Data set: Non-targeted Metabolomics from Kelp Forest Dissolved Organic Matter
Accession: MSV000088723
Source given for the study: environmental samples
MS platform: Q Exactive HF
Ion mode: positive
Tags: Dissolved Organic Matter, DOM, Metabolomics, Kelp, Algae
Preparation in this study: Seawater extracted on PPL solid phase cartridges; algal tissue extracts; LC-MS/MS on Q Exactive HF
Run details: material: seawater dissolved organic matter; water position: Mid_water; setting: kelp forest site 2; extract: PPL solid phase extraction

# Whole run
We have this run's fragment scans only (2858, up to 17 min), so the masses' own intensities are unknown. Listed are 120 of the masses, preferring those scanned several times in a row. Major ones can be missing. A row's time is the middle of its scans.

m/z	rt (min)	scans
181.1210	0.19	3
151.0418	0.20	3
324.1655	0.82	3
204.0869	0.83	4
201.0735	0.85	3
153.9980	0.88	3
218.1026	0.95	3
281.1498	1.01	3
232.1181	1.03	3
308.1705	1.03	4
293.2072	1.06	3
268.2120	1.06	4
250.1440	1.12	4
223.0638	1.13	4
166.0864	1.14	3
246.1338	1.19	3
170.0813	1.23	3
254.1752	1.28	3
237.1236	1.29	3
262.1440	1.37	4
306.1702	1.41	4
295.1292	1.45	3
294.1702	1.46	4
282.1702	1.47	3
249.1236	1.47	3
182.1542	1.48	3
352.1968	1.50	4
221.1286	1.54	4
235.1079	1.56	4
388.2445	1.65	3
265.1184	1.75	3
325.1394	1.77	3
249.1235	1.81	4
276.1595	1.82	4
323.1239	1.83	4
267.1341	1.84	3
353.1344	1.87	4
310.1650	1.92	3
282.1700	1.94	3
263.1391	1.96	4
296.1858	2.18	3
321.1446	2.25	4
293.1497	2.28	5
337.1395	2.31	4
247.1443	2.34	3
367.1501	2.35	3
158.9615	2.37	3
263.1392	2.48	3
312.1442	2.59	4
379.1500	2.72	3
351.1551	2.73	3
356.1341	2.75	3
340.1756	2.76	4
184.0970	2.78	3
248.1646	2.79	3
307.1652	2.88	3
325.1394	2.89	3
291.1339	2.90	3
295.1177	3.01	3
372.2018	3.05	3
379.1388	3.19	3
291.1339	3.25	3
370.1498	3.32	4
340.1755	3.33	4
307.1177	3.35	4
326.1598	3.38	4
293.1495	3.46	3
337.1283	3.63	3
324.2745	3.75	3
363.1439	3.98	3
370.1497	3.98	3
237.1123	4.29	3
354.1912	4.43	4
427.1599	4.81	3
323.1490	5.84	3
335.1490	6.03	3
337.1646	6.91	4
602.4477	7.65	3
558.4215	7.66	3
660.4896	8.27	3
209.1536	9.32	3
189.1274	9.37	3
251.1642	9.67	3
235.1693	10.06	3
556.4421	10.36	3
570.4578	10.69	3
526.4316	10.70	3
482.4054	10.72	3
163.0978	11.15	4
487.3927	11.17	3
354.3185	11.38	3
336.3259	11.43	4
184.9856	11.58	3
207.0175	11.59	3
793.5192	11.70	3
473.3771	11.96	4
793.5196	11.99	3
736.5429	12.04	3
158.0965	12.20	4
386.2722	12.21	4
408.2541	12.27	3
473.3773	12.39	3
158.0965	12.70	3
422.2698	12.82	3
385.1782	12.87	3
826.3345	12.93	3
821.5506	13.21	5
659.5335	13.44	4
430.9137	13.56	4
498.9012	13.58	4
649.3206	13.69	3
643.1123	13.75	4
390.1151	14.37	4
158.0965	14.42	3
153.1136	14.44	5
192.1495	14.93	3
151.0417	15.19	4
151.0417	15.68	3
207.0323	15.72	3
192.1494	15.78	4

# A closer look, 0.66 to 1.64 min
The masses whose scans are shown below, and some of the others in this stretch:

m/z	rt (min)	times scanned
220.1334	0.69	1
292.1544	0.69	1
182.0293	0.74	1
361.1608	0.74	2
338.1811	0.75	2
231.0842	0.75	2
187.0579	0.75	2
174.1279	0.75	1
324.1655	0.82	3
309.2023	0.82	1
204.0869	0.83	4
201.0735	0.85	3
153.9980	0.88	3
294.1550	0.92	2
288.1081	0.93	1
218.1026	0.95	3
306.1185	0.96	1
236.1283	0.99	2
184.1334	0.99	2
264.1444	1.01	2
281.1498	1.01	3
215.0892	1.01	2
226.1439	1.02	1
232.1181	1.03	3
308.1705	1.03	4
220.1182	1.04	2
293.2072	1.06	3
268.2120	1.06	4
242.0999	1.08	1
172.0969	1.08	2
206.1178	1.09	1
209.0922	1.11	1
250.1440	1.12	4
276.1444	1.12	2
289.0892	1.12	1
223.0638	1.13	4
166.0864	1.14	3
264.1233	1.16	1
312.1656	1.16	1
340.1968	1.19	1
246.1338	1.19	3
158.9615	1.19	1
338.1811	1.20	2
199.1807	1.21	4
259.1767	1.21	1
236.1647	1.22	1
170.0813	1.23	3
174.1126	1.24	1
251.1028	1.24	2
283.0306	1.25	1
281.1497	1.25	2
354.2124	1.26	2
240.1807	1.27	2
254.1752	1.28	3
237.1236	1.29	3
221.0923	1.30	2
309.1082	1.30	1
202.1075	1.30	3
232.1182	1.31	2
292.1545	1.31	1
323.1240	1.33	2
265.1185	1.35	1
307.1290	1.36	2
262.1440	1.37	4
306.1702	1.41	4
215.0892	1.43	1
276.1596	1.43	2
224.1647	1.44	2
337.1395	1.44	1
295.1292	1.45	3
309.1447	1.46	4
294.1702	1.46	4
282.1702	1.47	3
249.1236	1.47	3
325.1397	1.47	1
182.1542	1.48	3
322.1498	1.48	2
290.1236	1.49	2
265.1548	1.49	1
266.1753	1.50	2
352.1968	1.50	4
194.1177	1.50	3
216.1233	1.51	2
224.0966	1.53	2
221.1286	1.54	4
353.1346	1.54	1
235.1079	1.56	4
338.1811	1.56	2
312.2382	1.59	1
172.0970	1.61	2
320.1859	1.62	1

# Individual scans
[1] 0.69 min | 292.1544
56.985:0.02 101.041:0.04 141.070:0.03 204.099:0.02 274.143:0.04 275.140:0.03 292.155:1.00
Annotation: Ion formula probably C16H22NO4+. A better scan would help confirm this.

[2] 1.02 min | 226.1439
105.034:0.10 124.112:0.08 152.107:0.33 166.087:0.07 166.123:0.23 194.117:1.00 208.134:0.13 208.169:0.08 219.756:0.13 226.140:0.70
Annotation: Losses from the precursor: H2O to 208.134, CH4O to 194.117, C2H4O2 to 166.123. Low-mass fragments fit 166.123 C10H16NO+, 152.107 C9H14NO+.

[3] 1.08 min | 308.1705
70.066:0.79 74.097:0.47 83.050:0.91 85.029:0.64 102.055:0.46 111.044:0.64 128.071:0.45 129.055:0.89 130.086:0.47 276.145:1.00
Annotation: Ion C13H26NO7+, likely [M+H]+ of C13H25NO7; structure open. (p = 0.71)

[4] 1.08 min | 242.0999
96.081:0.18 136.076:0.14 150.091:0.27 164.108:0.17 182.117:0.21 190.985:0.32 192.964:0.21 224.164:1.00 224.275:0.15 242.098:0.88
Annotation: Ion formula C9H17NNaO5+; adduct and structure open. This ion alone may not settle the call.

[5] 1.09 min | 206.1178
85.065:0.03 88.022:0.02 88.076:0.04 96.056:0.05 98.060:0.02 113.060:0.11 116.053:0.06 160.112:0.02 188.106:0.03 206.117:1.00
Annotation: Tentatively 5-oxo-N-phenylhexanamide, CC(=O)CCCC(=O)Nc1ccccc1 (C12H15NO2, [M+H]+). (p = 0.59).
Chance of each structure for C12H15NO2 [M+H]+: 0.59 5-oxo-N-phenylhexanamide, CC(=O)CCCC(=O)Nc1ccccc1 | 0.41 something else

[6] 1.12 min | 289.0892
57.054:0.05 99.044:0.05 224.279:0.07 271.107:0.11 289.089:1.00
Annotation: Ion formula C10H18NaO8+; adduct and structure open. This ion alone may not settle the call.

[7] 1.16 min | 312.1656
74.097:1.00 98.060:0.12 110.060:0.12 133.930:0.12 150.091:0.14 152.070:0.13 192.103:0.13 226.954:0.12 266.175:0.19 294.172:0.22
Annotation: Ion formula probably C12H26NO8+. This ion alone may not settle the call. (p = 0.63)

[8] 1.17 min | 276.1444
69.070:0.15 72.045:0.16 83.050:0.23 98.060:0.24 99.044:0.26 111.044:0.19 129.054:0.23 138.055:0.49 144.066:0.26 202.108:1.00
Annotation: Ion formula probably C12H22NO6+. A better scan would help confirm this. (p = 0.70).
Chance of each structure for C12H21NO6 [M+H]+: 0.24 CC(=O)NC1C(OC2CCC2)OC(CO)C(O)C1O | 0.08 C=CCOC1C(O)C(CO)OC(OC)C1NC(C)=O | 0.68 something else

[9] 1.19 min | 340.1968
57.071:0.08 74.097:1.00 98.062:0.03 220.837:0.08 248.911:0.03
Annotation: Candidate ion formulas, none certain: C14H30NO8+ 0.34. Low-mass fragments fit 74.097 C4H12N+.

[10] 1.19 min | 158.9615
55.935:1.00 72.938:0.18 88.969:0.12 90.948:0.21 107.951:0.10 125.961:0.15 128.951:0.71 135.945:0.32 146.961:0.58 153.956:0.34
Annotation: Likely salt cluster ion. (p = 0.80)

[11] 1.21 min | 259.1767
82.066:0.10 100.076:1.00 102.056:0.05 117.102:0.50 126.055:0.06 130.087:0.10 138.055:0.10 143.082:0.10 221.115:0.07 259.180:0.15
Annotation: Candidate ion formulas, none certain: C11H23N4O3+ 0.76. Top candidate: [M+H]+ of C11H22N4O3. Low-mass fragments fit 143.082 C6H11N2O2+, 130.087 C6H12NO2+, 117.102 C5H13N2O+, 100.076 C5H10NO+, 82.066 C5H8N+.

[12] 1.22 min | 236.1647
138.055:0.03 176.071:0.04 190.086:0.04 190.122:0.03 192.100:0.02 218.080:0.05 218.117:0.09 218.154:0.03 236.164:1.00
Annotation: Ion formula probably C14H22NO2+. A better scan would help confirm this.

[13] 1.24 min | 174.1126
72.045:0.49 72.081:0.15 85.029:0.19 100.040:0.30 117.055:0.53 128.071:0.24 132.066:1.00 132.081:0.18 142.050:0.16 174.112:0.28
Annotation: Ion C8H16NO3+, likely [M+H]+ of C8H15NO3; structure open. (p = 0.85)

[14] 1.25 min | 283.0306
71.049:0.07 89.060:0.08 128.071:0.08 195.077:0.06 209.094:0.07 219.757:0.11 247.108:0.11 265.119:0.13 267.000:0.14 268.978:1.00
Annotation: Likely inorganic or metal-containing ion. A better scan would help confirm this. (p = 0.78)

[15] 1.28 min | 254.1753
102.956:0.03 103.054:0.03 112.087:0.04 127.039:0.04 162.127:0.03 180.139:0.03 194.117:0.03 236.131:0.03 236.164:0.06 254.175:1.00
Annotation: Ion formula probably C14H24NO3+. A better scan would help confirm this.

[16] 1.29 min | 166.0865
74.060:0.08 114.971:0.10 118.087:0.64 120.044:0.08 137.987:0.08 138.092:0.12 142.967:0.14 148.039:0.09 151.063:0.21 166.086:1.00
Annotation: Ion formula C9H12NO2+; adduct and structure open.

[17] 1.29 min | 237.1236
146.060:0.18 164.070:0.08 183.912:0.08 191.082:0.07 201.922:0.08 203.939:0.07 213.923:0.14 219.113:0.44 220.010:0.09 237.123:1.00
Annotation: Ion C12H17N2O3+, likely [M+H]+ of C12H16N2O3; structure open. (p = 0.70).
Chance of each structure for C12H16N2O3 [M+H]+: 0.47 Cyclobarbital, CCC1(C2=CCCCC2)C(=O)NC(=O)NC1=O | 0.53 something else

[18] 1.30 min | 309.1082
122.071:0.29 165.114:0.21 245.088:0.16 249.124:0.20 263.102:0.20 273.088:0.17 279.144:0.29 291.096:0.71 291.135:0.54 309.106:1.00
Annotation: Ion formula C14H17N2O6+; adduct and structure open. A better scan would help confirm this.

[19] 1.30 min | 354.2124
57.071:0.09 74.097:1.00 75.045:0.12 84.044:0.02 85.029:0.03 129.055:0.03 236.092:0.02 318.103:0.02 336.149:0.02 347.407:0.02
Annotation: Candidate ion formulas, none certain: C15H32NO8+ 0.82. Low-mass fragments fit 75.045 C3H7O2+, 74.097 C4H12N+.

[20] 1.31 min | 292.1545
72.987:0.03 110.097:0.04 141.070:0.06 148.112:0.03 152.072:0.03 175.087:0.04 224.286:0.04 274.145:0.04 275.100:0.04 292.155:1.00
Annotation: Ion formula probably C16H22NO4+.

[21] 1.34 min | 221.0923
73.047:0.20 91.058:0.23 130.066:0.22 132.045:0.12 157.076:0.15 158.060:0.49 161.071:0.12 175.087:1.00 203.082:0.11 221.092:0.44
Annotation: Ion formula C11H13N2O3+; adduct and structure open. (p = 1.00)

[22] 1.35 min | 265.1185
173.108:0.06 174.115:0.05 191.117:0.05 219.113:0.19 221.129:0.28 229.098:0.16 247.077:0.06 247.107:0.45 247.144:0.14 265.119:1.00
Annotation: Ion formula C13H17N2O4+; adduct and structure open. (p = 1.00)

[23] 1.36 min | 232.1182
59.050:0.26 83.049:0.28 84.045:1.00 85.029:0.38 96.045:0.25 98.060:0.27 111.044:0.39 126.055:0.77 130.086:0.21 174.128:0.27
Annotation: Ion formula C10H18NO5+; adduct and structure open. (p = 0.99)

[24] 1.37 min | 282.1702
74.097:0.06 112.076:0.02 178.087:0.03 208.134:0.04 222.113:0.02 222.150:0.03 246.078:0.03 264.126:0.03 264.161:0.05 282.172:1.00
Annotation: Ion formula C15H24NO4+; adduct and structure open. (p = 0.98)

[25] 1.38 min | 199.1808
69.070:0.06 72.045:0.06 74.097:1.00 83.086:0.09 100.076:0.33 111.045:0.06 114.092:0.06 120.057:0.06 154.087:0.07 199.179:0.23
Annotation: Ion C11H23N2O+, likely [M+H]+ of C11H22N2O; structure open. (p = 0.92).
Chance of each structure for C11H22N2O [M+H]+: 0.20 3-cyclohexyl-1,1-diethylurea, CCN(CC)C(=O)NC1CCCCC1 | 0.80 something else

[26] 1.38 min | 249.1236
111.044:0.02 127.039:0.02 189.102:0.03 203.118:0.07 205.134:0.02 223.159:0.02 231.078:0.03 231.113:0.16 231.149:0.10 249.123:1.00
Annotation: Ion formula C13H17N2O3+; adduct and structure open. (p = 0.99)

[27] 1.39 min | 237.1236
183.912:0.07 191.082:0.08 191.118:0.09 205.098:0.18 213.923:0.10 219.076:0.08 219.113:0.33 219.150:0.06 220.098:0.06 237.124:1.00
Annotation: Ion formula C12H17N2O3+; adduct and structure open. (p = 0.97)

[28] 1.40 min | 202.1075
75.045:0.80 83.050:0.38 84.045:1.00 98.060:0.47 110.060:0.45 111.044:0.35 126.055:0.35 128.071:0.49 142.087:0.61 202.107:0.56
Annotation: Ion formula C9H16NO4+; adduct and structure open. (p = 1.00)

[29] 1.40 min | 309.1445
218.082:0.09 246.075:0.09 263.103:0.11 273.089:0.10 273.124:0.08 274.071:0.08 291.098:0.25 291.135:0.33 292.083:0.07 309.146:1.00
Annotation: Ion formula C15H21N2O5+; adduct and structure open. (p = 0.96)

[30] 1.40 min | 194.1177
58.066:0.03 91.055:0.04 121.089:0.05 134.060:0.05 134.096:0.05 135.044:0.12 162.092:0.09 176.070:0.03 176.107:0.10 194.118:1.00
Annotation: Ion formula C11H16NO2+; adduct and structure open. (p = 1.00)

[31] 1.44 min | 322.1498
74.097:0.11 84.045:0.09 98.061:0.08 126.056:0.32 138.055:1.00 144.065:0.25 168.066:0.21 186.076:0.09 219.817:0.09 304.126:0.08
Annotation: Ion C13H24NO8+, likely [M+H]+ of C13H23NO8; structure open. (p = 0.95)

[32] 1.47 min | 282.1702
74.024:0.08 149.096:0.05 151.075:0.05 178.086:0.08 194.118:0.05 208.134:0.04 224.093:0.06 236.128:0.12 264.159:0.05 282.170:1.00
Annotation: Ion formula C15H24NO4+; adduct and structure open. (p = 1.00)

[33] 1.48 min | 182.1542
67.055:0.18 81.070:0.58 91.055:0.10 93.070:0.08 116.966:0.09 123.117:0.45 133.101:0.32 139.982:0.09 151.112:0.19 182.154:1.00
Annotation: Ion formula C11H20NO+; adduct and structure open. (p = 1.00)

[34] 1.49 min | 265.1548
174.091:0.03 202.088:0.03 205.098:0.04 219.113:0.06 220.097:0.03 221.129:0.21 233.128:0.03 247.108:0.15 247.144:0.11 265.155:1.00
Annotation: Ion formula C14H21N2O3+; adduct and structure open. (p = 0.99)

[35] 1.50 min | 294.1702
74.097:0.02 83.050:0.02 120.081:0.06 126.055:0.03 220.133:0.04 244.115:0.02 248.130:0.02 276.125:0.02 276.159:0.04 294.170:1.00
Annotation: Ion formula C16H24NO4+; adduct and structure open. (p = 0.95)

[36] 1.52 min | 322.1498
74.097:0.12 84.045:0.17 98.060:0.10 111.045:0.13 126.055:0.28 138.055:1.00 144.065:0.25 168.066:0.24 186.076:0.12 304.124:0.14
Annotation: Ion C13H24NO8+, likely [M+H]+ of C13H23NO8; structure open. (p = 0.92) Likely class: Organooxygen compounds.

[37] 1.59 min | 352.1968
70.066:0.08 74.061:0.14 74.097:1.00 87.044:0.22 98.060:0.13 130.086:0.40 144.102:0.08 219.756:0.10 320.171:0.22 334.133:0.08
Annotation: Ion formula probably C15H30NO8+. A better scan would help confirm this. (p = 0.84)

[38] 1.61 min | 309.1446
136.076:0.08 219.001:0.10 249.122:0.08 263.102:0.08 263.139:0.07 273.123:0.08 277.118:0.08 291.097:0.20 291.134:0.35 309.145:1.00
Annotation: Ion C15H21N2O5+, likely [M+H]+ of C15H20N2O5; structure open. (p = 0.79)

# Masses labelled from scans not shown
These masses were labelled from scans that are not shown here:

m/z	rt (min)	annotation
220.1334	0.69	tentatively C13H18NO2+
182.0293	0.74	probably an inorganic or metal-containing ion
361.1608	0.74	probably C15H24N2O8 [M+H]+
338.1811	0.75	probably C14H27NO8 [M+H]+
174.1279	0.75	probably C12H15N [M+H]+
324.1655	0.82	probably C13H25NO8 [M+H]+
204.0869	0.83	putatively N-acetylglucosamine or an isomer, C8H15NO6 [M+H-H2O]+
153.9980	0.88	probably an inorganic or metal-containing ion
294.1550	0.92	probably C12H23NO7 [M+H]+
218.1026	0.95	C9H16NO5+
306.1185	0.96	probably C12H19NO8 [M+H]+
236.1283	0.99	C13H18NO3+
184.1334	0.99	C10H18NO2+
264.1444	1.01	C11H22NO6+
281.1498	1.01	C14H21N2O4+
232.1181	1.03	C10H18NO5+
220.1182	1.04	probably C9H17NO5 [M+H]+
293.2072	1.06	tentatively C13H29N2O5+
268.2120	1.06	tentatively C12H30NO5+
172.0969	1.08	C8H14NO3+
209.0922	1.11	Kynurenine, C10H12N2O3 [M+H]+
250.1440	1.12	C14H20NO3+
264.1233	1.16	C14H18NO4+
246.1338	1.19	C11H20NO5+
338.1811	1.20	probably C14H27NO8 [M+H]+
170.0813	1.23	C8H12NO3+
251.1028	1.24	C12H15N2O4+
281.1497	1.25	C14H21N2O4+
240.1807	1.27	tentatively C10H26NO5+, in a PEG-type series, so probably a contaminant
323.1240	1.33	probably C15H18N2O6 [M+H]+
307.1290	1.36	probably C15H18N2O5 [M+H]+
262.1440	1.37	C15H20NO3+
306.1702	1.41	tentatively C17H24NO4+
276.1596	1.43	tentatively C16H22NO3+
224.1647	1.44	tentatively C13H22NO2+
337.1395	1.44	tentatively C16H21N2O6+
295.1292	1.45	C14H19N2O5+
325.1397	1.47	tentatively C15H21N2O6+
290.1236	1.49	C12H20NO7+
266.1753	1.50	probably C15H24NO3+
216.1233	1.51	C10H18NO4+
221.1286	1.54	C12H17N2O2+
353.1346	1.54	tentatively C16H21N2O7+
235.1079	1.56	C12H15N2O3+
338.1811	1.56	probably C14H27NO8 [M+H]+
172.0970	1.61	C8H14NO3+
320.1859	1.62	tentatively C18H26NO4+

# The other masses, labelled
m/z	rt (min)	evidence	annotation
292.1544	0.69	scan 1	tentatively C16H22NO4+
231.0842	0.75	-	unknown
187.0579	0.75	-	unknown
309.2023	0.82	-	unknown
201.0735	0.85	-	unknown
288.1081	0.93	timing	probably [M+H-H2O]+ of the molecule that gives 306.1185 (C12H19NO8)
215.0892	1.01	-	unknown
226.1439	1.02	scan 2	unknown
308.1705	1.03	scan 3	probably C13H25NO7 [M+H]+
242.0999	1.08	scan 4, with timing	probably [M+Na]+ of the molecule that gives 220.1182 (C9H17NO5)
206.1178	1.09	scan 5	tentatively 5-oxo-N-phenylhexanamide, C12H15NO2 [M+H]+
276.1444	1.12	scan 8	tentatively C12H22NO6+
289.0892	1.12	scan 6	probably C10H18NaO8+
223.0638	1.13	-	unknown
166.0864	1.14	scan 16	probably C9H12NO2+
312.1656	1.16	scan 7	tentatively C12H26NO8+
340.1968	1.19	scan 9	unknown
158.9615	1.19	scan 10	probably a salt cluster ion
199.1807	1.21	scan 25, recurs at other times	probably C11H22N2O [M+H]+ (perhaps background, or a peak's tail)
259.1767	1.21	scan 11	unknown
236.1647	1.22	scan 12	tentatively C14H22NO2+
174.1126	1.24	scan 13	probably C8H15NO3 [M+H]+
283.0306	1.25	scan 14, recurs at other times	probably an inorganic or metal-containing ion (perhaps background, or a peak's tail)
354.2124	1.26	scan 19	unknown
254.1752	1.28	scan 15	tentatively C14H24NO3+
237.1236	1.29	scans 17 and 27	probably C12H16N2O3 [M+H]+
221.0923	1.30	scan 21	C11H13N2O3+
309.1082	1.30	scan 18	probably C14H17N2O6+
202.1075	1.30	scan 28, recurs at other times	C9H16NO4+ (perhaps background, or a peak's tail)
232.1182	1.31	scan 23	C10H18NO5+
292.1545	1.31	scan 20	tentatively C16H22NO4+
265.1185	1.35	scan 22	C13H17N2O4+
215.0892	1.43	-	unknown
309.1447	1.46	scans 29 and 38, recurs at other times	probably C15H20N2O5 [M+H]+ (perhaps background, or a peak's tail)
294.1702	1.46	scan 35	C16H24NO4+
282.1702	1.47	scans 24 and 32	C15H24NO4+
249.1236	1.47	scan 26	C13H17N2O3+
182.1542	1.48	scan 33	C11H20NO+
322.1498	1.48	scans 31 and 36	probably C13H23NO8 [M+H]+
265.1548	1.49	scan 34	C14H21N2O3+
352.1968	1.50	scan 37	tentatively C15H30NO8+
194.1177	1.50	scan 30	C11H16NO2+
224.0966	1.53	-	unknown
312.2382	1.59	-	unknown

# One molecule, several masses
- At 0.96 min, 2 masses probably come from one molecule, C12H19NO8: 306.1185 [M+H]+ and 288.1081 [M+H-H2O]+.
- At 1.04 min, 2 masses probably come from one molecule, C9H17NO5: 220.1182 [M+H]+ and 242.0999 [M+Na]+.